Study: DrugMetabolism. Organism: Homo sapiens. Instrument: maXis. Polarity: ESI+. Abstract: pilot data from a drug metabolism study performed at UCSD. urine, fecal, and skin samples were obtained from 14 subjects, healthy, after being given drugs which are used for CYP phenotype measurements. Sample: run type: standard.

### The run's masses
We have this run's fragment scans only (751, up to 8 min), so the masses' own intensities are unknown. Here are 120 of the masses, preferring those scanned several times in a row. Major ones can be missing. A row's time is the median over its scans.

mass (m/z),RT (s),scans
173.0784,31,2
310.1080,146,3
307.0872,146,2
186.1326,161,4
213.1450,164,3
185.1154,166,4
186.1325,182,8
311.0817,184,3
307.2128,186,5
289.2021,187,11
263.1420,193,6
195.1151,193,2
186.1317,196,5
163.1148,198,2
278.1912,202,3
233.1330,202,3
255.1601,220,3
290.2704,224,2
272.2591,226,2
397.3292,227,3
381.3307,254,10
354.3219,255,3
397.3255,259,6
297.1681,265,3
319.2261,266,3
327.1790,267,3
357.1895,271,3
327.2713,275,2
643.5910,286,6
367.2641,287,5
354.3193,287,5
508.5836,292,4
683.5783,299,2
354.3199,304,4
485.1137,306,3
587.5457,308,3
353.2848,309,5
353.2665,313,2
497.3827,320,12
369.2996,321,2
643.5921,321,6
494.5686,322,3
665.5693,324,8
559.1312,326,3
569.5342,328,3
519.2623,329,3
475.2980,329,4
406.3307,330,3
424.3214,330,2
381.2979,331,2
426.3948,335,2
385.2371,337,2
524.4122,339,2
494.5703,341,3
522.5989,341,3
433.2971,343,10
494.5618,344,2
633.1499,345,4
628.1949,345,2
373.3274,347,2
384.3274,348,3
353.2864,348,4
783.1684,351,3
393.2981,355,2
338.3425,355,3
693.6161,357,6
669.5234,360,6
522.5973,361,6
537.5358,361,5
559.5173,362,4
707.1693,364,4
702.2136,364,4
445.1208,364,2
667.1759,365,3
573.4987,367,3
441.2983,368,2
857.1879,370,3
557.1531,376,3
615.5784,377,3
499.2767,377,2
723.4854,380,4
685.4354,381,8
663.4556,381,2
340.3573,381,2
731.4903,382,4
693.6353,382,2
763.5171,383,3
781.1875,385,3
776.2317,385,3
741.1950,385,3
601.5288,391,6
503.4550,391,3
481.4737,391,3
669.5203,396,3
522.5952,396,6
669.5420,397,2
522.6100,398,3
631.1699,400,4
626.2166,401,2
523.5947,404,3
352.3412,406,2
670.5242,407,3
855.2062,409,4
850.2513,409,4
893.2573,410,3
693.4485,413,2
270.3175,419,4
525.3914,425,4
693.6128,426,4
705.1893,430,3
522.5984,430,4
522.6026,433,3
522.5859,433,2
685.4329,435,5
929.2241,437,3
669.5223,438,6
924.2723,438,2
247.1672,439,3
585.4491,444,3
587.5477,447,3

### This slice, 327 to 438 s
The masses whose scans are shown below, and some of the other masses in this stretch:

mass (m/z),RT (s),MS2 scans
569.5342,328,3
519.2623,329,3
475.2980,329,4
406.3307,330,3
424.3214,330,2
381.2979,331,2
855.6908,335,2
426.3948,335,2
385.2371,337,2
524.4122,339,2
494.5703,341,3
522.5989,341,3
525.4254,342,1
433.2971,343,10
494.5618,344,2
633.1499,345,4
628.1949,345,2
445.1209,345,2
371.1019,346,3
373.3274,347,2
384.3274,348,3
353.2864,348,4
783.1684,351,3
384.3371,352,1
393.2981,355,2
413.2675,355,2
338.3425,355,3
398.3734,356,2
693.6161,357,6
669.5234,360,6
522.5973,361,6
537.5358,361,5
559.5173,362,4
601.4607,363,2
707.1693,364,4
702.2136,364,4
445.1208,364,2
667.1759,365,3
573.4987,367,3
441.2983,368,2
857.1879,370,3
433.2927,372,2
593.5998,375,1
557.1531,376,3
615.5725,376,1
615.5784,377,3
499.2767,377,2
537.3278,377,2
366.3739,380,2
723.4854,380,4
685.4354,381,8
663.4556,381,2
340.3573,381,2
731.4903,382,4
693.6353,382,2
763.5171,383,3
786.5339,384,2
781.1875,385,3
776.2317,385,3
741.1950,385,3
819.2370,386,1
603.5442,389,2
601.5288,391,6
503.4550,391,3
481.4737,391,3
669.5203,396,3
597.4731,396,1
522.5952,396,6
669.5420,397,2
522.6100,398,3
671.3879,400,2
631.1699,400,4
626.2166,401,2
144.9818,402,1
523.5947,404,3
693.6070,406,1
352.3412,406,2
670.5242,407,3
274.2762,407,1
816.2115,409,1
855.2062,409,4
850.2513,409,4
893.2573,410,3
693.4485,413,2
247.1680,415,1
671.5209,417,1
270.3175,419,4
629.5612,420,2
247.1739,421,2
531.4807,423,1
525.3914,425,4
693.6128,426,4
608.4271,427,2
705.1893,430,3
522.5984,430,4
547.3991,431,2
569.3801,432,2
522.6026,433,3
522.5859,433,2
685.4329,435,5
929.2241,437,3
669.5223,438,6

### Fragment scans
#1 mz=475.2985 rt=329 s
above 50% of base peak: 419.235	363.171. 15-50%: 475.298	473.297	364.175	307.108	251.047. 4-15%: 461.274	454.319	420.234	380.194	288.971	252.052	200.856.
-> Tentatively bis(2,4-ditert-butylphenyl) hydrogen phosphate, CC(C)(C)c1ccc(OP(=O)(O)Oc2ccc(C(C)(C)C)cc2C(C)(C)C)c(C(C)(C)C)c1 (C28H43O4P, [M+H]+). Estimated probability 0.53.
Structure candidates for C28H43O4P [M+H]+, most likely first: bis(2,4-ditert-butylphenyl) hydrogen phosphate, CC(C)(C)c1ccc(OP(=O)(O)Oc2ccc(C(C)(C)C)cc2C(C)(C)C)c(C(C)(C)C)c1 (53%) | bis(3,5-ditert-butylphenyl) hydrogen phosphate, CC(C)(C)c1cc(OP(=O)(O)Oc2cc(C(C)(C)C)cc(C(C)(C)C)c2)cc(C(C)(C)C)c1 (4%) | not listed (43%)
Assigned peaks: 307.108 C16H20O4P+ (loss of C12H24) | 363.171 C20H28O4P+ (loss of C8H16) | 419.235 C24H36O4P+ (loss of C4H8) | 475.298 precursor

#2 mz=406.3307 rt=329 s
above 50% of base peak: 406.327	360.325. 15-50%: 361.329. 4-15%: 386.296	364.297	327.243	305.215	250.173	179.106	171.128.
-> Best ion formula, uncertain: C25H44NO3+. This scan alone may not settle the call. Estimated probability 0.81.
Assigned peaks: 179.106 C11H15O2+ | 360.325 C24H42NO+ (loss of CH2O2) | 406.327 precursor

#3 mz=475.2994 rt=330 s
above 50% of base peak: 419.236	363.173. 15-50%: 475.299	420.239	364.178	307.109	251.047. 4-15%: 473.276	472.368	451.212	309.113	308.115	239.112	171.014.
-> Tentatively bis(2,4-ditert-butylphenyl) hydrogen phosphate, CC(C)(C)c1ccc(OP(=O)(O)Oc2ccc(C(C)(C)C)cc2C(C)(C)C)c(C(C)(C)C)c1 (C28H43O4P, [M+H]+). Estimated probability 0.55.
Structure candidates for C28H43O4P [M+H]+, most likely first: bis(2,4-ditert-butylphenyl) hydrogen phosphate, CC(C)(C)c1ccc(OP(=O)(O)Oc2ccc(C(C)(C)C)cc2C(C)(C)C)c(C(C)(C)C)c1 (55%) | bis(3,5-ditert-butylphenyl) hydrogen phosphate, CC(C)(C)c1cc(OP(=O)(O)Oc2cc(C(C)(C)C)cc(C(C)(C)C)c2)cc(C(C)(C)C)c1 (4%) | not listed (41%)
Assigned peaks: 307.109 C16H20O4P+ (loss of C12H24) | 363.173 C20H28O4P+ (loss of C8H16) | 419.236 C24H36O4P+ (loss of C4H8) | 475.299 precursor

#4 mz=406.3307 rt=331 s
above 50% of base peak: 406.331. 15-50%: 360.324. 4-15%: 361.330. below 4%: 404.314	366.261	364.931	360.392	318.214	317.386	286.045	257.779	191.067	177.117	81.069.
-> Best ion formula, uncertain: C23H45NNaO3+. Another ion of the same compound would help confirm this. Estimated probability 0.87.
Assigned peaks: 360.324 C22H43NNaO+ (loss of CH2O2) | 406.331 precursor

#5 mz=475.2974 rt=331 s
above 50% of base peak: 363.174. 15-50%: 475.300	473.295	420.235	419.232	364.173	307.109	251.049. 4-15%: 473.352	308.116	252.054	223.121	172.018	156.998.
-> Tentatively bis(2,4-ditert-butylphenyl) hydrogen phosphate, CC(C)(C)c1ccc(OP(=O)(O)Oc2ccc(C(C)(C)C)cc2C(C)(C)C)c(C(C)(C)C)c1 (C28H43O4P, [M+H]+). This scan alone may not settle the call. Estimated probability 0.53.
Structure candidates for C28H43O4P [M+H]+, most likely first: bis(2,4-ditert-butylphenyl) hydrogen phosphate, CC(C)(C)c1ccc(OP(=O)(O)Oc2ccc(C(C)(C)C)cc2C(C)(C)C)c(C(C)(C)C)c1 (53%) | bis(3,5-ditert-butylphenyl) hydrogen phosphate, CC(C)(C)c1cc(OP(=O)(O)Oc2cc(C(C)(C)C)cc(C(C)(C)C)c2)cc(C(C)(C)C)c1 (3%) | not listed (44%)
Assigned peaks: 307.109 C16H20O4P+ (loss of C12H24) | 363.174 C20H28O4P+ (loss of C8H16) | 419.232 C24H36O4P+ (loss of C4H8) | 475.300 precursor

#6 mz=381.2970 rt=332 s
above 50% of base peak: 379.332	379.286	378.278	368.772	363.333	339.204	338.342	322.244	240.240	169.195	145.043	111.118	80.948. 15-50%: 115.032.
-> The ion is C21H42NaO4+. Another ion of the same compound would help confirm this.

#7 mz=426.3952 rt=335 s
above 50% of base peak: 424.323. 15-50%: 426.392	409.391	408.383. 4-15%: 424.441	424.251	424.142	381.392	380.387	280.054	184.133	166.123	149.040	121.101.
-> Neutral losses: H2O to 408.383. Low-mass fragments fit 121.101 C9H13+.

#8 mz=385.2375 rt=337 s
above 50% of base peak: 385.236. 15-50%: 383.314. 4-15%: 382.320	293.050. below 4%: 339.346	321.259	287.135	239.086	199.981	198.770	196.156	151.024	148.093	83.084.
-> The ion is C22H34NaO4+. Another ion of the same compound would help confirm this.

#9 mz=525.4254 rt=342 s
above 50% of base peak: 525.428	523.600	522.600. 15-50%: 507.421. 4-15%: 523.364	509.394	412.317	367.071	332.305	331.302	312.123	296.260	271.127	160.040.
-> Not annotated.

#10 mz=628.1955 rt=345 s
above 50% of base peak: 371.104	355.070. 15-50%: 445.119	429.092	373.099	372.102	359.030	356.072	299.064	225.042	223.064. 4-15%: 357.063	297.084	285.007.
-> Reads as siloxane background ion. Estimated probability 0.95.

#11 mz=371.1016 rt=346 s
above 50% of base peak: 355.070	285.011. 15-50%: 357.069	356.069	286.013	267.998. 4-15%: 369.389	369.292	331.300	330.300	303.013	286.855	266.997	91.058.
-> Reads as siloxane background ion. Estimated probability 0.95.

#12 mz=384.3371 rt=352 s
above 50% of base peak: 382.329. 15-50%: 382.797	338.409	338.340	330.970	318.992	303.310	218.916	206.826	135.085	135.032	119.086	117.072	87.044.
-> Low-mass fragments fit 119.086 C9H11+, 87.044 C4H7O2+.

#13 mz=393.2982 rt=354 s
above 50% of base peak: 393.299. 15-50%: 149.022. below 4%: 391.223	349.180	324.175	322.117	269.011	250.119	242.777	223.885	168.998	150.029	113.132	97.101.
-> Best ion formula, uncertain: C22H42NaO4+. This scan alone may not settle the call.

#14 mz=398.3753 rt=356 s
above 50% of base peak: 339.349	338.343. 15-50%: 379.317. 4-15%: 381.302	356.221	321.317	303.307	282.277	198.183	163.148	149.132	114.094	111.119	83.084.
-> Low-mass fragments fit 163.148 C12H19+, 83.084 C6H11+. Candidate ion formulas, none certain: C23H48N3O2+, score 0.15.

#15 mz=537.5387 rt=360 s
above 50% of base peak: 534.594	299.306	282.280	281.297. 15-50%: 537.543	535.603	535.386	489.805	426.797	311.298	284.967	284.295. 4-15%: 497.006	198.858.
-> The ion is C34H69N2O2+. This scan alone may not settle the call.

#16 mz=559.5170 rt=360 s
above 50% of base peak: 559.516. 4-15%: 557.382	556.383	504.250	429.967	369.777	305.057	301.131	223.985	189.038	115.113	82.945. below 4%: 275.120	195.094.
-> Best ion formula, uncertain: C34H68N2NaO2+. Another ion of the same compound would help confirm this.

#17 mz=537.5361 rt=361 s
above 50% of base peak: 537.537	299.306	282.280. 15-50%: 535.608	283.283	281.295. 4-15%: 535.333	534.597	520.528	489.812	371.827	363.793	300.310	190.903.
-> Best ion formula, uncertain: C34H69N2O2+. Estimated probability 0.56. Likely class: Fatty Acyls.
Structure candidates for C34H68N2O2 [M+H]+, most likely first: N-[2-(hexadecanoylamino)ethyl]hexadecanamide, CCCCCCCCCCCCCCCC(=O)NCCNC(=O)CCCCCCCCCCCCCCC (23%) | not listed (77%)
Assigned peaks: 281.295 C18H37N2+ | 282.280 C18H36NO+ | 299.306 C18H39N2O+ | 537.537 precursor

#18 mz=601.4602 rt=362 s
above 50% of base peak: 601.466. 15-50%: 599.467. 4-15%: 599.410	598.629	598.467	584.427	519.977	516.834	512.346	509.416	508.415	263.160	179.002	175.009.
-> Best ion formula, uncertain: C32H66NaO8+. Another ion of the same compound would help confirm this.

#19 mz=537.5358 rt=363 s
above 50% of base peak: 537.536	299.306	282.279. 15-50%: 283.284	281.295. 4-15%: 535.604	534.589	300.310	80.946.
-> [M+H]+ of C34H68N2O2; a weak lead is N-[2-(hexadecanoylamino)ethyl]hexadecanamide, CCCCCCCCCCCCCCCC(=O)NCCNC(=O)CCCCCCCCCCCCCCC or something close to it. Estimated probability 0.65. Likely class: Fatty Acyls.
Assigned peaks: 281.295 C18H37N2+ | 282.279 C18H36NO+ | 299.306 C18H39N2O+ | 537.536 precursor

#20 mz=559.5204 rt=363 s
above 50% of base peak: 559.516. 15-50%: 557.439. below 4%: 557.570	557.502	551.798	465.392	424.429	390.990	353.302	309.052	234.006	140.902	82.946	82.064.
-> Elutes with scan 19, and the two masses fit one molecule, C34H68N2O2, as [M+H]+ there and [M+Na]+ here. So this ion is probably C34H68N2NaO2+.

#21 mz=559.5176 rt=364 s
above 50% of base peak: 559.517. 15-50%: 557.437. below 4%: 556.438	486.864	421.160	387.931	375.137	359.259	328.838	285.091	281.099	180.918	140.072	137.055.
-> Comes out with scan 19, and together they fit one molecule, C34H68N2O2, as [M+H]+ there and [M+Na]+ here. That would make the ion C34H68N2NaO2+.

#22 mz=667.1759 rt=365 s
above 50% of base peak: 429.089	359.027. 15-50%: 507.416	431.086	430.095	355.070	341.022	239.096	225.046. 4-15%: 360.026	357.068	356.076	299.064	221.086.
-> Reads as siloxane background ion. Estimated probability 0.95.

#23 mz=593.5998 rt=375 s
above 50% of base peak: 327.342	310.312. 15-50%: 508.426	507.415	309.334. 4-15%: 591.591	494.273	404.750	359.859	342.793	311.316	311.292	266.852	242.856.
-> Best ion formula, uncertain: C38H77N2O2+. Some main peaks are unassigned, so the spectrum may be mixed.

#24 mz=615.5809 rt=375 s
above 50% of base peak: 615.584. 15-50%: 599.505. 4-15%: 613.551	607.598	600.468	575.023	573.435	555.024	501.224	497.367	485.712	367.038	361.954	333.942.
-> Best ion formula, uncertain: C38H76N2NaO2+. Another ion of the same compound would help confirm this.

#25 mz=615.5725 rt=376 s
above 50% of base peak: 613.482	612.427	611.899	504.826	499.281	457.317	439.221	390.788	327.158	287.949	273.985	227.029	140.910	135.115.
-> Best ion formula, uncertain: C38H76N2NaO2+. Another ion of the same compound would help confirm this.

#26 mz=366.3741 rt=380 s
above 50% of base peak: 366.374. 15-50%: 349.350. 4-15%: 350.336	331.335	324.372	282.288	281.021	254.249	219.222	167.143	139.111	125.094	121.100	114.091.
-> The ion is C24H48NO+. This scan alone may not settle the call. Estimated probability 0.95.
Assigned peaks: 114.091 C6H12NO+ | 121.100 C9H13+ | 125.094 C8H13O+ | 139.111 C9H15O+ | 167.143 C11H19O+ (loss of C13H29N) | 254.249 C16H32NO+ (loss of C8H16) | 331.335 C24H43+ (loss of H2O + NH3) | 366.374 precursor

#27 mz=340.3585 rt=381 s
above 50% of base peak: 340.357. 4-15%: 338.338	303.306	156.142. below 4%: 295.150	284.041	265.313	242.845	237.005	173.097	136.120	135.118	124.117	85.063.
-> Best ion formula, uncertain: C22H46NO+. This scan alone may not settle the call.

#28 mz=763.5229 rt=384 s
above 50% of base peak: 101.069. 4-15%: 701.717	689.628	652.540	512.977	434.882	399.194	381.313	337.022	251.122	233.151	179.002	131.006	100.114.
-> Best ion formula, uncertain: C42H77NaO8P+. Another ion of the same compound would help confirm this. Some main peaks are unassigned, so the spectrum may be mixed.

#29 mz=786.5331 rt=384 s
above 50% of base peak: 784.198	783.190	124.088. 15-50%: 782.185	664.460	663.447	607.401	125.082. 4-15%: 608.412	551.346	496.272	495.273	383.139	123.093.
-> Best ion formula, uncertain: C42H77NO10P+. This scan alone may not settle the call.

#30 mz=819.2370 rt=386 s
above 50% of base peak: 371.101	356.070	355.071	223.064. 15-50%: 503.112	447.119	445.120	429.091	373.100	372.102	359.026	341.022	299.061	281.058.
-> Reads as siloxane background ion. Estimated probability 0.95.

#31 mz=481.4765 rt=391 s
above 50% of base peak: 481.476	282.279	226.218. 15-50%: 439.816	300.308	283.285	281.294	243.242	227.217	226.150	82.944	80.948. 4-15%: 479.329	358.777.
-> The ion is C30H61N2O2+. This scan alone may not settle the call.

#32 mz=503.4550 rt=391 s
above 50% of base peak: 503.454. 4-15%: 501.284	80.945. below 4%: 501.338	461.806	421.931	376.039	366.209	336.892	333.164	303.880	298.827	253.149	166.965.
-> The ion is C30H60N2NaO2+. Another ion of the same compound would help confirm this.

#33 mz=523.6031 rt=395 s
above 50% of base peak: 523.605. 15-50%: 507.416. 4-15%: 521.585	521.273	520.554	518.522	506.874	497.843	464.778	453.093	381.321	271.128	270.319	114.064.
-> Best ion formula, uncertain: C36H76N+. The selected precursor is its M+1 isotope peak.

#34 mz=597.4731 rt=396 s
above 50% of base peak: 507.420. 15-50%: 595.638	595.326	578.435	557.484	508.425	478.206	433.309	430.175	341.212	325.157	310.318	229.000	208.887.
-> Best ion formula, uncertain: C35H65O7+. Some main peaks are unassigned, so the spectrum may be mixed.

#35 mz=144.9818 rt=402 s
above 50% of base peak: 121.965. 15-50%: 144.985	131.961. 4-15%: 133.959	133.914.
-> Reads as inorganic or metal-containing ion. Estimated probability 0.80.

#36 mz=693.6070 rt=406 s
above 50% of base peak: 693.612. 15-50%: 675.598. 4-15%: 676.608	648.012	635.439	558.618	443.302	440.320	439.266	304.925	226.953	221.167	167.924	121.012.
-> Neutral losses: H2O to 675.598.

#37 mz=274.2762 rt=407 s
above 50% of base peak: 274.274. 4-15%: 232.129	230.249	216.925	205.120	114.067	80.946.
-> Best ion formula, uncertain: C16H36NO2+. This scan alone may not settle the call.

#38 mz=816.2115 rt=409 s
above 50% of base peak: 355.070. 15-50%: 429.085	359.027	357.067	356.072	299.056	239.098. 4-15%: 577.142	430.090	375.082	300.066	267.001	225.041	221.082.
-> Reads as siloxane background ion. This scan alone may not settle the call. Estimated probability 0.93.

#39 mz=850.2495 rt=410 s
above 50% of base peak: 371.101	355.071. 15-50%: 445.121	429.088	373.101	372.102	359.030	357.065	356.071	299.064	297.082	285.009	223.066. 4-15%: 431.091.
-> Reads as siloxane background ion. Estimated probability 0.95.

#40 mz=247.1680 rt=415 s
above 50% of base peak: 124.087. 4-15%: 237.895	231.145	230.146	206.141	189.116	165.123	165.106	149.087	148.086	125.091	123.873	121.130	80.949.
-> Best ion formula, uncertain: C12H19N6+. This scan alone may not settle the call. Estimated probability 0.90.
Assigned peaks: 124.087 C6H10N3+ (loss of C6H9N3) | 148.086 C8H10N3+ (loss of C4H9N3) | 206.141 C10H16N5+ (loss of C2H3N)

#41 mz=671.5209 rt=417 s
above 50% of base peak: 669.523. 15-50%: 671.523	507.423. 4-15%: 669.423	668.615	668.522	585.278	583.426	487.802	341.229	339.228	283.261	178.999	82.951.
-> Best ion formula, uncertain: C42H71O6+. Another ion of the same compound would help confirm this.

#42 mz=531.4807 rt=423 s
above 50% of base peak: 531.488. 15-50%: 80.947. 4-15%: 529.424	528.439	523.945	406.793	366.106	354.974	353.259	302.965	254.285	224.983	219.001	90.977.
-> The ion is C32H64N2NaO2+. Another ion of the same compound would help confirm this.

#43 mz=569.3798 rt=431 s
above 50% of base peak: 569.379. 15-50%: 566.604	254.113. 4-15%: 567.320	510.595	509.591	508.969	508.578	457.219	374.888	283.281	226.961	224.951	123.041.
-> The ion is C33H54NaO6+. Another ion of the same compound would help confirm this.

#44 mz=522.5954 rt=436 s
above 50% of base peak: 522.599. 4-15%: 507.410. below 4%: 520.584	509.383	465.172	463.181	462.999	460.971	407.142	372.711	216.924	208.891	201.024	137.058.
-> Best ion formula, uncertain: C36H76N+.

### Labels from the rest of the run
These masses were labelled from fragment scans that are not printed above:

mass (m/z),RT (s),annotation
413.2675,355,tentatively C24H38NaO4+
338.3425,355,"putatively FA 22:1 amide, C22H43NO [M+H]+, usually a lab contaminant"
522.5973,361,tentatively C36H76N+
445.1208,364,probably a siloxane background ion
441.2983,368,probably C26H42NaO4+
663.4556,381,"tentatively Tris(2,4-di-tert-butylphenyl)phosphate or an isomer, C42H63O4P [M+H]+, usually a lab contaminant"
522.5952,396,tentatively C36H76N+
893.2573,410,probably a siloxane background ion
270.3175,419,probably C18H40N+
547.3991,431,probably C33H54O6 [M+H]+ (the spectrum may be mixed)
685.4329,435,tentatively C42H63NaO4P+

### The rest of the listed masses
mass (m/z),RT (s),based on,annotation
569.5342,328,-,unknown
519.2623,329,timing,"probably [M+2Na-H]+ of the molecule that gives 475.2980 (C28H43O4P), usually a lab contaminant"
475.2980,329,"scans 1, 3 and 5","tentatively bis(2,4-ditert-butylphenyl) hydrogen phosphate, C28H43O4P [M+H]+, usually a lab contaminant"
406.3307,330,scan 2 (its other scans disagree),tentatively C25H44NO3+
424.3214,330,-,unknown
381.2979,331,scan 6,probably C21H42NaO4+
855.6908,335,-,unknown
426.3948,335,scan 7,unknown
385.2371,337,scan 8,probably C22H34NaO4+
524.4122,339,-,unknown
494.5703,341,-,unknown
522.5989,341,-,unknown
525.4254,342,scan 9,unknown
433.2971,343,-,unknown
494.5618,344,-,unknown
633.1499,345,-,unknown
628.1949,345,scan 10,probably a siloxane background ion
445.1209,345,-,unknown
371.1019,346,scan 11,probably a siloxane background ion
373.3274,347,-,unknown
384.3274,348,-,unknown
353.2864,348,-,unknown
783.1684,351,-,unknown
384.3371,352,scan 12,unknown
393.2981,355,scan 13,tentatively C22H42NaO4+
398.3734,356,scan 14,unknown
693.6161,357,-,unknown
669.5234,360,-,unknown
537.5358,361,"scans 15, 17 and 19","tentatively N-[2-(hexadecanoylamino)ethyl]hexadecanamide or an isomer, C34H68N2O2 [M+H]+, usually a lab contaminant"
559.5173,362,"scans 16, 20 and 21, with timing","probably [M+Na]+ of the molecule that gives 537.5358 (tentatively N-[2-(hexadecanoylamino)ethyl]hexadecanamide or an isomer), usually a lab contaminant"
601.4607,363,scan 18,tentatively C32H66NaO8+
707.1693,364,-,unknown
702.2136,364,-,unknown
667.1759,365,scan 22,probably a siloxane background ion
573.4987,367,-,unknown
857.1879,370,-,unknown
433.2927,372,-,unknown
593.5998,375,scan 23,tentatively C38H77N2O2+ (the spectrum may be mixed)
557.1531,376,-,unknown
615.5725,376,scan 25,tentatively C38H76N2NaO2+
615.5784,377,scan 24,tentatively C38H76N2NaO2+
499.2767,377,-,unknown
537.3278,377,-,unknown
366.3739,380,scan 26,probably C24H48NO+
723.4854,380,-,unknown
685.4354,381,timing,"probably [M+Na]+ of the molecule that gives 663.4556 (tentatively Tris(2,4-di-tert-butylphenyl)phosphate or an isomer), usually a lab contaminant"
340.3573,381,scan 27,tentatively C22H46NO+
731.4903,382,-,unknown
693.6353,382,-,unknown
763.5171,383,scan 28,tentatively C42H77NaO8P+ (the spectrum may be mixed)
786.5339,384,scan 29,tentatively C42H77NO10P+
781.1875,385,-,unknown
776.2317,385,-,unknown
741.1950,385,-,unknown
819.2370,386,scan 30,probably a siloxane background ion
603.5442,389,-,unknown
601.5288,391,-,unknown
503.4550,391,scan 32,probably C30H60N2NaO2+
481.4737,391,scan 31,probably C30H61N2O2+
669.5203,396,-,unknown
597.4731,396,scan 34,tentatively C35H65O7+ (the spectrum may be mixed)
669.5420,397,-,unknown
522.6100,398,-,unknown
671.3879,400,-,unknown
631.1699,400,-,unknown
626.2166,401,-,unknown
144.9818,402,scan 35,probably an inorganic or metal-containing ion
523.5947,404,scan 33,perhaps an isotope peak of C36H76N+
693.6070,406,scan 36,unknown
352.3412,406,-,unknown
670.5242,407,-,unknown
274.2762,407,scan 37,tentatively C16H36NO2+
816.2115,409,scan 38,probably a siloxane background ion
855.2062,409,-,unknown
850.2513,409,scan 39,probably a siloxane background ion
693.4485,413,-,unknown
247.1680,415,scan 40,tentatively C12H19N6+
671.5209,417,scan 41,tentatively C42H71O6+
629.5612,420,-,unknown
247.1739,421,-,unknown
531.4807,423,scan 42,probably C32H64N2NaO2+
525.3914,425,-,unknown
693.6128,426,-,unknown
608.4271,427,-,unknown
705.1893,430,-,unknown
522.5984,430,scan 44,tentatively C36H76N+
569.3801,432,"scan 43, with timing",probably [M+Na]+ of the molecule that gives 547.3991 (C33H54O6)
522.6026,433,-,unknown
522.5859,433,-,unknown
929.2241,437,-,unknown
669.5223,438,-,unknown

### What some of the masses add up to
- At 329 s, 2 masses probably come from one molecule, tentatively bis(2,4-ditert-butylphenyl) hydrogen phosphate (C28H43O4P), usually a lab contaminant: 475.2980 [M+H]+ and 519.2623 [M+2Na-H]+.
- At 361 s, 2 masses probably come from one molecule, tentatively N-[2-(hexadecanoylamino)ethyl]hexadecanamide or an isomer (C34H68N2O2), usually a lab contaminant: 537.5358 [M+H]+ and 559.5173 [M+Na]+.
- At 381 s, 2 masses probably come from one molecule, tentatively Tris(2,4-di-tert-butylphenyl)phosphate or an isomer (C42H63O4P), usually a lab contaminant: 663.4556 [M+H]+ and 685.4354 [M+Na]+.
- At 431 s, 2 masses probably come from one molecule, C33H54O6: 547.3991 [M+H]+ and 569.3801 [M+Na]+.